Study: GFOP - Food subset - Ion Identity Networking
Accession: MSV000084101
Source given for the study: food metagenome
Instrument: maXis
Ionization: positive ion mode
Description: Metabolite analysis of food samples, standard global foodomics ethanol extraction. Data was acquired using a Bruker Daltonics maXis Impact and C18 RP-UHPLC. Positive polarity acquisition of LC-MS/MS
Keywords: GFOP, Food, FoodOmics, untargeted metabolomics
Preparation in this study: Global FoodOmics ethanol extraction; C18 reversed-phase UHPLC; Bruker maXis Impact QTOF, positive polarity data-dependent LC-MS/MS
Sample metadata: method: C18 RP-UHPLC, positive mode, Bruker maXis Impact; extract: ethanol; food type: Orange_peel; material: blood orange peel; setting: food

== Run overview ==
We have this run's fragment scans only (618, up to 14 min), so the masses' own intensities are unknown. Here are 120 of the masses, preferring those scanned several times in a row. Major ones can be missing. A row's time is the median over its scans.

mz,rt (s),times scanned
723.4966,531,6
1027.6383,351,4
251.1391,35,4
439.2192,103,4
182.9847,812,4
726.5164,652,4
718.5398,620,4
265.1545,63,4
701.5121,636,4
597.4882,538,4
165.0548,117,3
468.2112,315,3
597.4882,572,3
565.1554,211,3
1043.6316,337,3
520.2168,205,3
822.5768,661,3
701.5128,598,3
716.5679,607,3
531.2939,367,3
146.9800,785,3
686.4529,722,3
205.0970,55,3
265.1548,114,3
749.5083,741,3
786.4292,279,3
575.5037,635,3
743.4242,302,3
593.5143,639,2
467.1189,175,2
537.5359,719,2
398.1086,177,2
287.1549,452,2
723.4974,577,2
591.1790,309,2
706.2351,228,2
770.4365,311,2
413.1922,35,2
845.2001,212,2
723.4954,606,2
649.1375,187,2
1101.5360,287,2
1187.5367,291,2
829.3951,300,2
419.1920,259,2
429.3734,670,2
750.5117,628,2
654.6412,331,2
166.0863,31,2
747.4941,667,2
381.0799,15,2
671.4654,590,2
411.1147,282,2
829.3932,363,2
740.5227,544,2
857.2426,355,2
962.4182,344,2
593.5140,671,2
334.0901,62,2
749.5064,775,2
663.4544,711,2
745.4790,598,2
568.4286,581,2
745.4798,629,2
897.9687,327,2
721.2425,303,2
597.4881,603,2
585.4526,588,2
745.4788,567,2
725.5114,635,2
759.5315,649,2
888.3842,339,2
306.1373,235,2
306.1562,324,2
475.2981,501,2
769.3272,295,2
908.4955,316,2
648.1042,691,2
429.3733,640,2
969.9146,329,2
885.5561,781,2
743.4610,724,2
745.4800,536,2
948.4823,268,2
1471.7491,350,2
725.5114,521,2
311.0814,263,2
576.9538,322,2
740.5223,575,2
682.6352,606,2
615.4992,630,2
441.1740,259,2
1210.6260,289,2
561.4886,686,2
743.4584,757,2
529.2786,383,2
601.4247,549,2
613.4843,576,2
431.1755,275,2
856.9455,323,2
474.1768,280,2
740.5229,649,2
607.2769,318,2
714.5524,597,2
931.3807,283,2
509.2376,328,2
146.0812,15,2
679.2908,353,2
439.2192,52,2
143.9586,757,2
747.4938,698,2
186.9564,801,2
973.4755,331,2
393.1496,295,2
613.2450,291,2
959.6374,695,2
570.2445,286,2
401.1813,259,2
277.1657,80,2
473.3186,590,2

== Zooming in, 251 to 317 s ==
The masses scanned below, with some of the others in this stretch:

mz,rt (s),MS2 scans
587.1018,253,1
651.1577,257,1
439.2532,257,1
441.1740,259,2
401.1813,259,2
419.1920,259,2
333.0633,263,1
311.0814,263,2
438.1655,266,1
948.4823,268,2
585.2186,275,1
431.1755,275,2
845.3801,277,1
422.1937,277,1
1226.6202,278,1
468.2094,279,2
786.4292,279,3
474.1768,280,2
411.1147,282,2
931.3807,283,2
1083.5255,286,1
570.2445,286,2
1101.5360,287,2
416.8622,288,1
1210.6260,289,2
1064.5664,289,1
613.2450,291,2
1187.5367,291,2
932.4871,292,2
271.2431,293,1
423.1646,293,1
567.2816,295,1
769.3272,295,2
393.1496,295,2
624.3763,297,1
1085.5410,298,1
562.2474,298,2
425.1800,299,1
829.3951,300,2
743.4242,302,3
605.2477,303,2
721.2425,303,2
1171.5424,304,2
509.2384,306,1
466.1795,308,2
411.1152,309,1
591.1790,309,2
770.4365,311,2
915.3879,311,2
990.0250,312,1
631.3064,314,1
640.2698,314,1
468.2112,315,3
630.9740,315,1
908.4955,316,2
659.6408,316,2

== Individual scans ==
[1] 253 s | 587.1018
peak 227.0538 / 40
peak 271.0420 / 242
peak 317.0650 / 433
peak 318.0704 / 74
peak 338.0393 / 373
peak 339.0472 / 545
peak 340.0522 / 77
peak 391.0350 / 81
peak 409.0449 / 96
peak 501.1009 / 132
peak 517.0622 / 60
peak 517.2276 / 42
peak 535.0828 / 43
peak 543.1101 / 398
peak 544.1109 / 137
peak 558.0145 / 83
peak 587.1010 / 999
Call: C25H24NaO15+; most likely C25H24O15 as [M+Na]+. No structure assigned. Class: Flavonoids.
Annotated peaks: 227.0538 C8H12NaO6+; 271.0420 C9H12NaO8+; 338.0393 C16H11NaO7+•; 339.0472 C16H12NaO7+; 501.1009 C22H22NaO12+ loss of C3H2O3; 543.1101 C24H24NaO13+ loss of CO2; 587.1010 C25H24NaO15+ (precursor)
Structure candidates for C25H24O15 [M+Na]+, most likely first: 0.24 Isorhamnetin 3-(6''-malonylglucoside), COc1cc(-c2oc3cc(O)cc(O)c3c(=O)c2OC2OC(COC(=O)CC(=O)O)C(O)C(O)C2O)ccc1O; 0.12 COc1cc(O)c2c(=O)c(OC3OC(COC(=O)CC(=O)O)C(O)C(O)C3O)c(-c3ccc(O)c(O)c3)oc2c1 (in silico); 0.64 other

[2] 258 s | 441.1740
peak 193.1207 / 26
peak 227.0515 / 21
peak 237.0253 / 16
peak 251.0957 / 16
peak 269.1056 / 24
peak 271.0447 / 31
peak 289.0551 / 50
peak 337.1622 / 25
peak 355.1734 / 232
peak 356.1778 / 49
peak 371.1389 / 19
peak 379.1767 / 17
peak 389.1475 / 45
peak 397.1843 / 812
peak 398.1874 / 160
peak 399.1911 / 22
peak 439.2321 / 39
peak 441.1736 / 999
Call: C19H30NaO10+; most likely C19H30O10 as [M+Na]+. No structure assigned.
Annotated peaks: 289.0551 C11H13O9+; 355.1734 C16H28NaO7+ loss of C3H2O3; 397.1843 C18H30NaO8+ loss of CO2; 441.1736 C19H30NaO10+ (precursor)

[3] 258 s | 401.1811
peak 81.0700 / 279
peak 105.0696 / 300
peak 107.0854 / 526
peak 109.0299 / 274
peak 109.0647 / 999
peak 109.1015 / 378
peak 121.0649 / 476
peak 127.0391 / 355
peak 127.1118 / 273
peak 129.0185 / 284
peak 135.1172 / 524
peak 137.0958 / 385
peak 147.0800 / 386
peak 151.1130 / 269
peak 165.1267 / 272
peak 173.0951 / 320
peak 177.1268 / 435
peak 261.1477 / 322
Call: Composition C19H29O9+; not identified further.
Annotated peaks: 81.0700 C6H9+; 105.0696 C8H9+; 107.0854 C8H11+; 109.0647 C7H9O+; 109.1015 C8H13+; 121.0649 C8H9O+; 127.0391 C6H7O3+; 127.1118 C8H15O+; 129.0185 C5H5O4+; 135.1172 C10H15+; 137.0958 C9H13O+; 147.0800 C10H11O+; 165.1267 C11H17O+; 177.1268 C12H17O+; 261.1477 C16H21O3+

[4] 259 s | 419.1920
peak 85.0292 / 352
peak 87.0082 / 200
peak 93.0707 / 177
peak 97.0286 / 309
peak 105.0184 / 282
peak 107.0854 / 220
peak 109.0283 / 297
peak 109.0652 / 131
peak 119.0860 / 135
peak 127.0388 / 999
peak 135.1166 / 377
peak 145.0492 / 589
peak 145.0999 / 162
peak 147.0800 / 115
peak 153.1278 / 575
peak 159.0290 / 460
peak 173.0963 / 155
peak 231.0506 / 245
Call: Elutes with scan 2, and together they fit one molecule, C19H30O10, as [M+Na]+ there and [M+H]+ here. So this ion is probably C19H31O10+.
Annotated peaks: 85.0292 C4H5O2+; 87.0082 C3H3O3+; 93.0707 C7H9+; 97.0286 C5H5O2+; 105.0184 C3H5O4+; 107.0854 C8H11+; 109.0283 C6H5O2+; 109.0652 C7H9O+; 119.0860 C9H11+; 127.0388 C6H7O3+; 135.1166 C10H15+; 145.0492 C6H9O4+; 147.0800 C10H11O+; 153.1278 C10H17O+; 159.0290 C6H7O5+; 173.0963 C12H13O+; 231.0506 C9H11O7+
Structure candidates for C19H30O10 [M+H]+, most likely first: 0.10 CC(C)C1=CC(OC2OC(COC(=O)CC(=O)O)C(O)C(O)C2O)C(C)(O)CC1; 0.05 CC(C)C1=C(OC2OC(COC(=O)CC(=O)O)C(O)C(O)C2O)CC(C)(O)CC1; 0.85 other

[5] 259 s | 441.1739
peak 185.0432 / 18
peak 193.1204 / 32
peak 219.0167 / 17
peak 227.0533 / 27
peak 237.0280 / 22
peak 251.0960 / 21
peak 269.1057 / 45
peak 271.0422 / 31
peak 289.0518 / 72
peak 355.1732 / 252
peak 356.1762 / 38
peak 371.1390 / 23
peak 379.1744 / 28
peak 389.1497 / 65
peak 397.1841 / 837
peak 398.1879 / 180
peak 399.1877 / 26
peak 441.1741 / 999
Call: C19H30NaO10+; most likely C19H30O10 as [M+Na]+. No structure assigned.
Annotated peaks: 289.0518 C9H14NaO9+; 355.1732 C16H28NaO7+ loss of C3H2O3; 397.1841 C18H30NaO8+ loss of CO2; 441.1741 C19H30NaO10+ (precursor)

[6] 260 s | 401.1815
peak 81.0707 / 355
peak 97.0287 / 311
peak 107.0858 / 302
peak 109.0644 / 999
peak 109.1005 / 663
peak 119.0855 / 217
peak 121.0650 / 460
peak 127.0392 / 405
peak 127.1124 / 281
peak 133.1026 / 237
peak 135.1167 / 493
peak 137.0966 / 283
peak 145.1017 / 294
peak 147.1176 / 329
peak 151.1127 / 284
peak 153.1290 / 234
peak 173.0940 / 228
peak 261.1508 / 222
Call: Composition C19H29O9+; not identified further.
Annotated peaks: 81.0707 C6H9+; 97.0287 C5H5O2+; 107.0858 C8H11+; 109.0644 C7H9O+; 109.1005 C8H13+; 119.0855 C9H11+; 121.0650 C8H9O+; 127.0392 C6H7O3+; 127.1124 C8H15O+; 135.1167 C10H15+; 137.0966 C9H13O+; 145.1017 C11H13+; 147.1176 C11H15+; 151.1127 C10H15O+

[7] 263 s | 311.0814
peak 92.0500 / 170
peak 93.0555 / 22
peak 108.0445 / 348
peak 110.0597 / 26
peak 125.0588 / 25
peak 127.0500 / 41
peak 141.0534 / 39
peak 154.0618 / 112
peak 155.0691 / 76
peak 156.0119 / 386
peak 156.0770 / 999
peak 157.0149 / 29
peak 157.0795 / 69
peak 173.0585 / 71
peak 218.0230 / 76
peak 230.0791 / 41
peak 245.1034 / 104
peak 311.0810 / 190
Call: [M+H]+ of C12H14N4O4S, probably Sulfadimethoxine, COc1cc(NS(=O)(=O)c2ccc(N)cc2)nc(OC)n1. Class: Benzene and substituted derivatives.
Annotated peaks: 92.0500 C6H6N+ from *c1ccc(N)cc1; 108.0445 C6H6NO+; 127.0500 C5H7N2O2+; 154.0618 C6H8N3O2+ from *Nc1cc(OC)nc(OC)n1; 156.0119 C6H6NO2S+ from *S(=O)(=O)c1ccc(N)cc1; 156.0770 C6H10N3O2+ from *Nc1cc(OC)nc(OC)n1; 218.0230 C6H8N3O4S+ from *S(=O)(=O)Nc1cc(OC)nc(OC)n1; 245.1034 C12H13N4O2+ loss of H2O2S; 311.0810 C12H15N4O4S+ (precursor)
Structure candidates for C12H14N4O4S [M+H]+, most likely first: 0.79 Sulfadimethoxine, COc1cc(NS(=O)(=O)c2ccc(N)cc2)nc(OC)n1; 0.09 sulphamoprine, COc1cc(OC)nc(NS(=O)(=O)c2ccc(N)cc2)n1; 0.05 Sulfadoxine, COc1ncnc(NS(=O)(=O)c2ccc(N)cc2)c1OC; 0.07 other

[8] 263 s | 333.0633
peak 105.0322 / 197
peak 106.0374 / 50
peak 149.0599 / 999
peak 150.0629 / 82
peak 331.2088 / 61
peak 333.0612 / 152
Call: Comes out with scan 7, and the two masses fit one molecule, C12H14N4O4S, as [M+H]+ there and [M+Na]+ here. [M+Na]+ of C12H14N4O4S, probably Sulfadimethoxine, COc1cc(NS(=O)(=O)c2ccc(N)cc2)nc(OC)n1. Class: Benzene and substituted derivatives. Another ion of the same compound would help confirm this.
Annotated peaks: 105.0322 C5H3N3+•; 149.0599 C9H9O2+; 333.0612 C12H14N4NaO4S+ (precursor)

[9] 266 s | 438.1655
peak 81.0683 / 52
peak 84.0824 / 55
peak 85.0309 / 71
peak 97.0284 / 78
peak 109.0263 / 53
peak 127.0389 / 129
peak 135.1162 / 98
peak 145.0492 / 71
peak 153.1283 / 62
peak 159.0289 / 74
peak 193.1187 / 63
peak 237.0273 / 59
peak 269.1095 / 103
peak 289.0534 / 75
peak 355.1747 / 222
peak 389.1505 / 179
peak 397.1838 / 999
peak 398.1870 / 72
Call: Low-mass fragments fit 153.1283 C10H17O+, 135.1162 C10H15+.

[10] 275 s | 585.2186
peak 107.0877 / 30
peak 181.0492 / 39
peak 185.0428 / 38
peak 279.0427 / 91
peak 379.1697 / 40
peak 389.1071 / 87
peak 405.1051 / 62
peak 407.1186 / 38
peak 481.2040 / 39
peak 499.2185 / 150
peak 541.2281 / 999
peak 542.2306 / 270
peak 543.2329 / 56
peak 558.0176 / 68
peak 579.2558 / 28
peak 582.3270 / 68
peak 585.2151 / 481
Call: C25H38NaO14+; most likely C25H38O14 as [M+Na]+. No structure assigned.
Annotated peaks: 405.1051 C16H21O12+; 499.2185 C24H35O11+ loss of CH3NaO3; 541.2281 C24H38NaO12+ loss of CO2; 585.2151 C25H38NaO14+ (precursor)

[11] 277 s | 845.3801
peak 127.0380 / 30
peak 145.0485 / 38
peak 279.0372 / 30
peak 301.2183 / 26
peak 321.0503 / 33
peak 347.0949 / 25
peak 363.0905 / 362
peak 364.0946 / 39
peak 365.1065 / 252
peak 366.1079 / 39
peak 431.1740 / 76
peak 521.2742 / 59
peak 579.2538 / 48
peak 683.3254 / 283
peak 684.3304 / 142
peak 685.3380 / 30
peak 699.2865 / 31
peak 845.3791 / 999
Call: C38H62NaO19+; most likely C38H62O19 as [M+Na]+. No structure assigned. Class: Prenol lipids.
Annotated peaks: 347.0949 C12H20NaO10+; 431.1740 C16H31O13+; 683.3254 C32H52NaO14+; 684.3304 C32H53NaO14+•; 685.3380 C32H54NaO14+; 699.2865 C31H48NaO16+; 845.3791 C38H62NaO19+ (precursor)

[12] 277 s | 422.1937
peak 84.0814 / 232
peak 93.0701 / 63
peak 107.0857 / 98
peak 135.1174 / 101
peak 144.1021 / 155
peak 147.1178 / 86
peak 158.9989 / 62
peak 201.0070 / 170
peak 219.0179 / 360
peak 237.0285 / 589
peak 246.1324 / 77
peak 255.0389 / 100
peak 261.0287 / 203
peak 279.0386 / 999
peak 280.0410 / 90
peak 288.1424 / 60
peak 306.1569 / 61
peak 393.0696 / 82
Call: Low-mass fragments fit 147.1178 C11H15+, 135.1174 C10H15+, 107.0857 C8H11+, 93.0701 C7H9+, 84.0814 C5H10N+.

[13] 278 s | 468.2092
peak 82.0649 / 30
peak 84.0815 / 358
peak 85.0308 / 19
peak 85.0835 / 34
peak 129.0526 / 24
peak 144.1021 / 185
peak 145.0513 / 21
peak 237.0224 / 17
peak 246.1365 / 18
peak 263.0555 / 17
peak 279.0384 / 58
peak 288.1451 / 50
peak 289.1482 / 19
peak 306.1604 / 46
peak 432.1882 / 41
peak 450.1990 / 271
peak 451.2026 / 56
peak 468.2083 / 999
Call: Ion formula probably C19H34NO12+.
Annotated peaks: 82.0649 C5H8N+; 84.0815 C5H10N+; 144.1021 C7H14NO2+; 288.1451 C13H22NO6+; 432.1882 C19H30NO10+ loss of 2 H2O; 450.1990 C19H32NO11+ loss of H2O; 468.2083 C19H34NO12+ (precursor)

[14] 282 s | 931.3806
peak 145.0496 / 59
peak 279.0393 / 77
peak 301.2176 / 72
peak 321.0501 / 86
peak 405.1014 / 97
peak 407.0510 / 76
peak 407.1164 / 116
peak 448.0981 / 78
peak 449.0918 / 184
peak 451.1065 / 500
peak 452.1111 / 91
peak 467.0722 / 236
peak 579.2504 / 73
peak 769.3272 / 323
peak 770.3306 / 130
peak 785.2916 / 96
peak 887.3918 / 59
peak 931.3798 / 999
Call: Ion formula probably C41H64NaO22+.
Annotated peaks: 145.0496 C6H9O4+; 301.2176 C20H29O2+; 579.2504 C22H43O17+; 887.3918 C40H64NaO20+ loss of CO2; 931.3798 C41H64NaO22+ (precursor)

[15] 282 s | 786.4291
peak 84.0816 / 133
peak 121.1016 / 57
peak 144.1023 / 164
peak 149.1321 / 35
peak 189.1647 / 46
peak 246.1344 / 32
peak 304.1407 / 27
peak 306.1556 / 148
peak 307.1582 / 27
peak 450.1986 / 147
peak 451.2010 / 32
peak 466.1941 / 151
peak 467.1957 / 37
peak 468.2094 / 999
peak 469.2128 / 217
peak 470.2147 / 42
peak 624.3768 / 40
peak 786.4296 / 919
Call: Low-mass fragments fit 144.1023 C7H14NO2+, 121.1016 C9H13+, 84.0816 C5H10N+.

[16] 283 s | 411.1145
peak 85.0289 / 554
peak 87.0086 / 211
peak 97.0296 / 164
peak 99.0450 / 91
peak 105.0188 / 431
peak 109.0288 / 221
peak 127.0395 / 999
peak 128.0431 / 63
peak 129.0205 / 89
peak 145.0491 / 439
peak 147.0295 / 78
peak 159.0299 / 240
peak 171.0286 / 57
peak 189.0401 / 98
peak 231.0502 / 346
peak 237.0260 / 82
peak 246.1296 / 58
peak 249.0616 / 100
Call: Ion formula probably C15H23O13+.
Annotated peaks: 85.0289 C4H5O2+; 87.0086 C3H3O3+; 99.0450 C5H7O2+; 105.0188 C3H5O4+; 109.0288 C6H5O2+; 127.0395 C6H7O3+; 145.0491 C6H9O4+; 147.0295 C5H7O5+; 159.0299 C6H7O5+; 171.0286 C7H7O5+; 189.0401 C7H9O6+; 231.0502 C9H11O7+; 249.0616 C9H13O8+
Structure candidates for C15H24O14 [M+H-H2O]+, most likely first: 0.11 O=C(O)CC(=O)OCC1OC(OC2C(CO)OC(O)C(O)C2O)C(O)C(O)C1O (in silico); 0.06 O=C(O)CC(=O)OCC1OC(OCC2OC(O)C(O)C(O)C2O)C(O)C(O)C1O (in silico); 0.83 other

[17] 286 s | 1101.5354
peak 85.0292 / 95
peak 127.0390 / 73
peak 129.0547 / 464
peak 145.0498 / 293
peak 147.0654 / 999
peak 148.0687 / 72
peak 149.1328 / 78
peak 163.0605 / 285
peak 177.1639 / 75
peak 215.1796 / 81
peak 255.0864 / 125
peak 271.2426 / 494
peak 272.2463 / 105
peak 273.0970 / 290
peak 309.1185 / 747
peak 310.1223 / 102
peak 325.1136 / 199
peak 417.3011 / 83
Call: C50H85O26+; most likely C50H84O26 as [M+H]+. No structure assigned.
Annotated peaks: 85.0292 C4H5O2+; 127.0390 C6H7O3+; 129.0547 C6H9O3+; 145.0498 C6H9O4+; 147.0654 C6H11O4+; 149.1328 C11H17+; 163.0605 C6H11O5+; 177.1639 C13H21+; 215.1796 C16H23+; 255.0864 C12H15O6+; 271.2426 C20H31+; 273.0970 C12H17O7+; 309.1185 C12H21O9+; 325.1136 C12H21O10+; 417.3011 C26H41O4+
Structure candidates for C50H84O26 [M+H]+, most likely first: 0.20 C=CC(C)(CCC=C(C)CCC=C(C)CCC=C(C)COC1OC(COC2OC(C)C(O)C(O)C2O)C(O)C(O)C1OC1OC(CO)C(O)C(O)C1O)OC1OC(CO)C(O)C(O)C1OC1OC(CO)C(O)C(O)C1O; 0.17 Capsianoside III, C=CC(C)(CCC=C(C)CCC=C(C)CCC=C(C)COC1OC(CO)C(O)C(O)C1OC1OC(COC2OC(C)C(O)C(O)C2O)C(O)C(O)C1O)OC1OC(CO)C(O)C(O)C1OC1OC(CO)C(O)C(O)C1O; 0.05 C=CC(C)(CCC=C(C)CCC=C(C)CCC=C(C)COC1OC(COC2OC(C)C(O)C(O)C2O)C(O)C(O)C1OC1OC(CO)C(O)C(O)C1O)OC1OC(CO)C(OC2OC(CO)C(O)C(O)C2O)C(O)C1O; 0.04 C=CC(C)(CCC=C(C)CCC=C(C)C(O)CC=C(C)COC1OC(COC2OC(C)C(O)C(O)C2O)C(OC2OC(C)C(O)C(O)C2O)C(O)C1O)OC1OC(CO)C(O)C(O)C1OC1OC(CO)C(O)C(O)C1O; 0.54 other

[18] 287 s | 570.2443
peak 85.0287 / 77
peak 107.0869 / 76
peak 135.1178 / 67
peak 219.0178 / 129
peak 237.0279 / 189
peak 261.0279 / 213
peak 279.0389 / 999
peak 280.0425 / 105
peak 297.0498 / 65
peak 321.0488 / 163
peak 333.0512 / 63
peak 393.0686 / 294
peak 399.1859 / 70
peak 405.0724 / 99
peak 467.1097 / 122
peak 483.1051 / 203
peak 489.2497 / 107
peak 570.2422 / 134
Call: Low-mass fragments fit 135.1178 C10H15+, 85.0287 C4H5O2+.

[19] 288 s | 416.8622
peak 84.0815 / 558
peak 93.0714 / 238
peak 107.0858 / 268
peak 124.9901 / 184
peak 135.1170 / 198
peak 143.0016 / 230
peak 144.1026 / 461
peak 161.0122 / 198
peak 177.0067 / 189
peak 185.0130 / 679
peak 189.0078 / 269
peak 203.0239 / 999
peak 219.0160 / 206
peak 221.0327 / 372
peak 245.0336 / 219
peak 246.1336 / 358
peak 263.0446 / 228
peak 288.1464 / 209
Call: Low-mass fragments fit 144.1026 C7H14NO2+, 135.1170 C10H15+, 107.0858 C8H11+, 84.0815 C5H10N+.

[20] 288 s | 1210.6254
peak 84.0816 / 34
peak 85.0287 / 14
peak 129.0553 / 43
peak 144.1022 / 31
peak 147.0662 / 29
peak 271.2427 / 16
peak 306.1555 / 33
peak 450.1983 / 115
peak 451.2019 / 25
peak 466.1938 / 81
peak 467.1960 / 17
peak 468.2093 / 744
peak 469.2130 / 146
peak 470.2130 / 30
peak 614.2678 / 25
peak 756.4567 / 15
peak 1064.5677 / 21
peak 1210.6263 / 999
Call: Ion formula probably C57H96NO26+.
Annotated peaks: 84.0816 C5H10N+; 129.0553 C6H9O3+; 144.1022 C7H14NO2+; 306.1555 C13H24NO7+; 450.1983 C19H32NO11+; 466.1938 C19H32NO12+; 468.2093 C19H34NO12+; 1210.6263 C57H96NO26+ (precursor)

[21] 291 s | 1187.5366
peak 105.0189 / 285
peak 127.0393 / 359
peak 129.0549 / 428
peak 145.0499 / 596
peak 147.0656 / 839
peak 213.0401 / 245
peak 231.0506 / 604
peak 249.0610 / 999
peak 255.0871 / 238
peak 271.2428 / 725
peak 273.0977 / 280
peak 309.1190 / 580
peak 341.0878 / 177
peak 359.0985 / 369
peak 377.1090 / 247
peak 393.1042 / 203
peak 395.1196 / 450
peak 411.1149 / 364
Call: Low-mass fragments fit 129.0549 C6H9O3+, 127.0393 C6H7O3+, 105.0189 C3H5O4+.

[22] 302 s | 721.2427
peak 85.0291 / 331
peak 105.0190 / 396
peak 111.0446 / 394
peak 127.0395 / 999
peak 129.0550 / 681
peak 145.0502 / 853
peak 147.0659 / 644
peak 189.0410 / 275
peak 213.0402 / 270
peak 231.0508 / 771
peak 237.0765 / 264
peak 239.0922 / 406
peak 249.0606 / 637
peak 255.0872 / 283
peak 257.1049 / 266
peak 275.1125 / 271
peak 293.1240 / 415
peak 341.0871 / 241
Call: C27H45O22+; most likely C27H44O22 as [M+H]+. No structure assigned. Class: Organooxygen compounds.
Annotated peaks: 85.0291 C4H5O2+; 105.0190 C3H5O4+; 111.0446 C6H7O2+; 127.0395 C6H7O3+; 129.0550 C6H9O3+; 145.0502 C6H9O4+; 147.0659 C6H11O4+; 213.0402 C9H9O6+; 231.0508 C9H11O7+; 237.0765 C12H13O5+; 239.0922 C12H15O5+; 249.0606 C9H13O8+; 255.0872 C12H15O6+; 275.1125 C12H19O7+; 293.1240 C12H21O8+; 341.0871 C15H17O9+

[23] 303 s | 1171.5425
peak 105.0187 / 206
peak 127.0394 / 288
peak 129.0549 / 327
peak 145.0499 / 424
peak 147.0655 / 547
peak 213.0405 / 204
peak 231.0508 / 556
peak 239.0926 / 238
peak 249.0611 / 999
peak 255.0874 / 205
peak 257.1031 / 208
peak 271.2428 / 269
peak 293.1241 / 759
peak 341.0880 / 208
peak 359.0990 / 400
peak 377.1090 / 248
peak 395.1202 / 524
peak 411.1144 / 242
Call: Composition C53H87O28+; not identified further. Class: Prenol lipids.
Annotated peaks: 105.0187 C3H5O4+; 127.0394 C6H7O3+; 129.0549 C6H9O3+; 145.0499 C6H9O4+; 147.0655 C6H11O4+; 213.0405 C9H9O6+; 231.0508 C9H11O7+; 239.0926 C12H15O5+; 249.0611 C9H13O8+; 255.0874 C12H15O6+; 257.1031 C12H17O6+; 271.2428 C20H31+; 293.1241 C12H21O8+; 341.0880 C15H17O9+; 359.0990 C15H19O10+; 377.1090 C15H21O11+; 395.1202 C15H23O12+; 411.1144 C15H23O13+

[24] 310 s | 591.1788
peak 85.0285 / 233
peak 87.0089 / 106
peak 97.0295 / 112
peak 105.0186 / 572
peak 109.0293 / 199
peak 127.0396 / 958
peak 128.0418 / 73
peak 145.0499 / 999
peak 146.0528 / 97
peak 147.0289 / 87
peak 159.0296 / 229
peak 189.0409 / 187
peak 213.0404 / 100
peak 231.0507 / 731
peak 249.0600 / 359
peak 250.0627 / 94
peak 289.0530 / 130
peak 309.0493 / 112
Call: C21H35O19+; most likely C21H34O19 as [M+H]+. No structure assigned.
Annotated peaks: 85.0285 C4H5O2+; 97.0295 C5H5O2+; 105.0186 C3H5O4+; 109.0293 C6H5O2+; 127.0396 C6H7O3+; 145.0499 C6H9O4+; 147.0289 C5H7O5+; 159.0296 C6H7O5+; 213.0404 C9H9O6+; 231.0507 C9H11O7+; 249.0600 C9H13O8+

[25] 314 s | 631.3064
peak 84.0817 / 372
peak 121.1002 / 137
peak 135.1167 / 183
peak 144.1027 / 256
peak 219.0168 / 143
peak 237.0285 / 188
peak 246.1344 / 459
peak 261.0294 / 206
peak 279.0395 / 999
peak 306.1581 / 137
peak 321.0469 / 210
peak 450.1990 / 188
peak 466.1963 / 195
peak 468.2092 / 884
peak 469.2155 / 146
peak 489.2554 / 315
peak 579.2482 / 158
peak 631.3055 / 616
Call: Low-mass fragments fit 144.1027 C7H14NO2+, 135.1167 C10H15+, 84.0817 C5H10N+.

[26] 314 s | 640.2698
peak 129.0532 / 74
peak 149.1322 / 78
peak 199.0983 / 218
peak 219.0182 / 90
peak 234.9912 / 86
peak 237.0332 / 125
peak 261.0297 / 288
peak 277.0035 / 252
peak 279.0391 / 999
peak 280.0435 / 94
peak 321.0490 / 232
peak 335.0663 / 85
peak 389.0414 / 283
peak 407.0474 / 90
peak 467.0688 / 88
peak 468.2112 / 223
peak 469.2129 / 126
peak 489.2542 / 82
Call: Low-mass fragments fit 149.1322 C11H17+.

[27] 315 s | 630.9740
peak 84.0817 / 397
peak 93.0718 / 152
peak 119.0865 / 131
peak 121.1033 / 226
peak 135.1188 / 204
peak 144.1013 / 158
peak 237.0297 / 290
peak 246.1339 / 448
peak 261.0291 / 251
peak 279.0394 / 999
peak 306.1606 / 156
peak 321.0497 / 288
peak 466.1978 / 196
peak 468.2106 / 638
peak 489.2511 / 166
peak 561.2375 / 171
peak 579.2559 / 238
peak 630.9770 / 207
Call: Low-mass fragments fit 119.0865 C9H11+, 84.0817 C5H10N+.

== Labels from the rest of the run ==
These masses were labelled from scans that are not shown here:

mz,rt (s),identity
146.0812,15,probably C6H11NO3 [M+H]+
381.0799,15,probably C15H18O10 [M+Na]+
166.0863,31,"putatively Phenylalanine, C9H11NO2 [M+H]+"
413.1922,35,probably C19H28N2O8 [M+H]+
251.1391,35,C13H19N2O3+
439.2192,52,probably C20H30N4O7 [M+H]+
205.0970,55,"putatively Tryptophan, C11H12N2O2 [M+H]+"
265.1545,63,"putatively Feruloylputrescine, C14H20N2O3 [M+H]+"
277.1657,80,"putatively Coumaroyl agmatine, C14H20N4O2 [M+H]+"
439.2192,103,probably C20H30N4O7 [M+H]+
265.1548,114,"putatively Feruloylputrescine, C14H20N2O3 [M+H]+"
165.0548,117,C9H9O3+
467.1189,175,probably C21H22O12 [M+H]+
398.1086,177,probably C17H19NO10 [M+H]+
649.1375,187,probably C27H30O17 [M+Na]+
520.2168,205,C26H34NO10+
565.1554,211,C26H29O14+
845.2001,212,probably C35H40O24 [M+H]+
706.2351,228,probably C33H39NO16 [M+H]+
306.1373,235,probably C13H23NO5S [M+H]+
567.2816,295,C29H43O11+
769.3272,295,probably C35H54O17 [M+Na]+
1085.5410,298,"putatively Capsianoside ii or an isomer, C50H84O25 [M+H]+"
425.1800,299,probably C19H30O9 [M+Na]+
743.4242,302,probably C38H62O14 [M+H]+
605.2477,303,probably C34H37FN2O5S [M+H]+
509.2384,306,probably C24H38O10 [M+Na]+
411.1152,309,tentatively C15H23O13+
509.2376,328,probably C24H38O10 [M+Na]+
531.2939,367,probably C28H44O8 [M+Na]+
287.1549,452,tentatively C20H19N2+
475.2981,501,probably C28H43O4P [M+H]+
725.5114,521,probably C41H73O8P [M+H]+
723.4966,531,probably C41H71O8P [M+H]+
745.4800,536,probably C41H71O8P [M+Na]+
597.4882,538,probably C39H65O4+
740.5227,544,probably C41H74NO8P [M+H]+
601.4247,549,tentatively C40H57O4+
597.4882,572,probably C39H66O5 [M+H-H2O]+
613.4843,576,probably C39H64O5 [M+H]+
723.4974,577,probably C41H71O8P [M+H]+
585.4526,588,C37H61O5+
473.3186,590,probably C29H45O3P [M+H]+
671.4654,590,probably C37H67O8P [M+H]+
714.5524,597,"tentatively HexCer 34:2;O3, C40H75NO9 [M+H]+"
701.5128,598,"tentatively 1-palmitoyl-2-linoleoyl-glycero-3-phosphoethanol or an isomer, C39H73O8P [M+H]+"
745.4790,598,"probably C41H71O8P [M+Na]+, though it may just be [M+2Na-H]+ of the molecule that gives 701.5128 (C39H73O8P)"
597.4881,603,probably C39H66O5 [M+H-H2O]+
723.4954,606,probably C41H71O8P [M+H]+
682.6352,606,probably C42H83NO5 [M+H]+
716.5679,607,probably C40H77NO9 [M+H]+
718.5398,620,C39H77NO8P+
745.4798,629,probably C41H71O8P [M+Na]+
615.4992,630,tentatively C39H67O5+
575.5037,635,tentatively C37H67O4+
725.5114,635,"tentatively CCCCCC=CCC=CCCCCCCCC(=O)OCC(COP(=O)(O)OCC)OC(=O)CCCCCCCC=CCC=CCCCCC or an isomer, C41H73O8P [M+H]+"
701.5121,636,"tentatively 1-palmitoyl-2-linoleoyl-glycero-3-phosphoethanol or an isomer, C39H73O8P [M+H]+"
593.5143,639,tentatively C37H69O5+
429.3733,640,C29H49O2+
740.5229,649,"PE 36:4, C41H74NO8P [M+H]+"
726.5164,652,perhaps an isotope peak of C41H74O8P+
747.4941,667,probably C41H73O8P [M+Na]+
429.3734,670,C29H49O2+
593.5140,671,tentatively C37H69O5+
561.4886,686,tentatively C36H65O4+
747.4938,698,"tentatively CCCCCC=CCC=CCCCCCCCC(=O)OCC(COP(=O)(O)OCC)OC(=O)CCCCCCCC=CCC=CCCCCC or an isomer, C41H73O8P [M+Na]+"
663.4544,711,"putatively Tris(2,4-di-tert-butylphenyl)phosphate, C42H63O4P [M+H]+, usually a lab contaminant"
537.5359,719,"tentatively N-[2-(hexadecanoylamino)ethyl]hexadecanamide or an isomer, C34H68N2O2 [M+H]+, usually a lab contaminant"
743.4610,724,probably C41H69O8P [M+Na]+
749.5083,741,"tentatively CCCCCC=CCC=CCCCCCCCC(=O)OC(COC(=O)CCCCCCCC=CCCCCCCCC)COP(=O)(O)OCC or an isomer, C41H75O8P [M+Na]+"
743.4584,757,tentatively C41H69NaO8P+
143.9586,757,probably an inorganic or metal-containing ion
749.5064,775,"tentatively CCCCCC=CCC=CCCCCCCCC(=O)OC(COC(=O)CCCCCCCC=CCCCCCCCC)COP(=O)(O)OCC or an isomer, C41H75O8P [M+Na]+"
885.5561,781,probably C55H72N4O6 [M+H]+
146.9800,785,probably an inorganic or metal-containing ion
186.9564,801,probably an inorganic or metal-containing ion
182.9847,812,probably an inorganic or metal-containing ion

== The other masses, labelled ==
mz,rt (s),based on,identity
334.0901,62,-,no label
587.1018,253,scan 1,probably C25H24O15 [M+Na]+
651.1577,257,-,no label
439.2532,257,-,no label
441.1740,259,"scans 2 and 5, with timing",probably [M+Na]+ of the molecule that gives 419.1920 (C19H30O10)
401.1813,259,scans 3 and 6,C19H29O9+
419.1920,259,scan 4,probably C19H30O10 [M+H]+
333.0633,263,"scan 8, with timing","probably [M+Na]+ of the molecule that gives 311.0814 (likely Sulfadimethoxine), often an added standard"
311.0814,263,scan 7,"likely Sulfadimethoxine, C12H14N4O4S [M+H]+, often an added standard"
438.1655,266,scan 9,no label
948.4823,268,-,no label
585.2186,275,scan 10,probably C25H38O14 [M+Na]+
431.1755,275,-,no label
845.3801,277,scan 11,probably C38H62O19 [M+Na]+
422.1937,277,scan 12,no label
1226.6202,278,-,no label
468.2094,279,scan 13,tentatively C19H34NO12+
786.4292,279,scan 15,no label
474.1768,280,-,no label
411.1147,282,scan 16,tentatively C15H23O13+
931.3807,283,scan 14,tentatively C41H64NaO22+
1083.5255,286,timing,probably [M+H-H2O]+ of the molecule that gives 1101.5360 (C50H84O26)
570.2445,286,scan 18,no label
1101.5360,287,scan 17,probably C50H84O26 [M+H]+
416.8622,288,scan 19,no label
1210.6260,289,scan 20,tentatively C57H96NO26+
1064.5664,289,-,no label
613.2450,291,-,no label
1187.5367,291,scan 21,no label
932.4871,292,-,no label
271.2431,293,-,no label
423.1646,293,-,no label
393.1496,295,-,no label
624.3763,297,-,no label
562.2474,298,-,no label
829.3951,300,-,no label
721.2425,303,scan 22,probably C27H44O22 [M+H]+
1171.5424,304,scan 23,C53H87O28+
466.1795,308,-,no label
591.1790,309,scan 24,probably C21H34O19 [M+H]+
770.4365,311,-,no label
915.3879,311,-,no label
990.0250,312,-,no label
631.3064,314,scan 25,no label
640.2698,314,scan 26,no label
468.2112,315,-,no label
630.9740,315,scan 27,no label
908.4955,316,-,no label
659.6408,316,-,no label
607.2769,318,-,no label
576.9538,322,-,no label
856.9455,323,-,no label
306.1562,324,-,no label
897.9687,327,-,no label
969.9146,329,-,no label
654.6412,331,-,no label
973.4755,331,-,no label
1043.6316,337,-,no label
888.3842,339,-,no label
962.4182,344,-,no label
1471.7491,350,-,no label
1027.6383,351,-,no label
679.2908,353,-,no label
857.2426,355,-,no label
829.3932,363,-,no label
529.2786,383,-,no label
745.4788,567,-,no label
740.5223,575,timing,probably [M+NH4]+ of the molecule that gives 723.4974 (C41H71O8P)
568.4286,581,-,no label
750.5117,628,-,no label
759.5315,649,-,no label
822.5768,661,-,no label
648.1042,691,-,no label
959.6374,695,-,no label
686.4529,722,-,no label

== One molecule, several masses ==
- At 259 s, 2 masses probably come from one molecule, C19H30O10: 419.1920 [M+H]+ and 441.1740 [M+Na]+.
- At 263 s, 2 masses probably come from one molecule, likely Sulfadimethoxine (C12H14N4O4S), often an added standard: 311.0814 [M+H]+ and 333.0633 [M+Na]+.
- At 287 s, 2 masses probably come from one molecule, C50H84O26: 1101.5360 [M+H]+ and 1083.5255 [M+H-H2O]+.
- At 577 s, 2 masses probably come from one molecule, C41H71O8P: 723.4974 [M+H]+ and 740.5223 [M+NH4]+.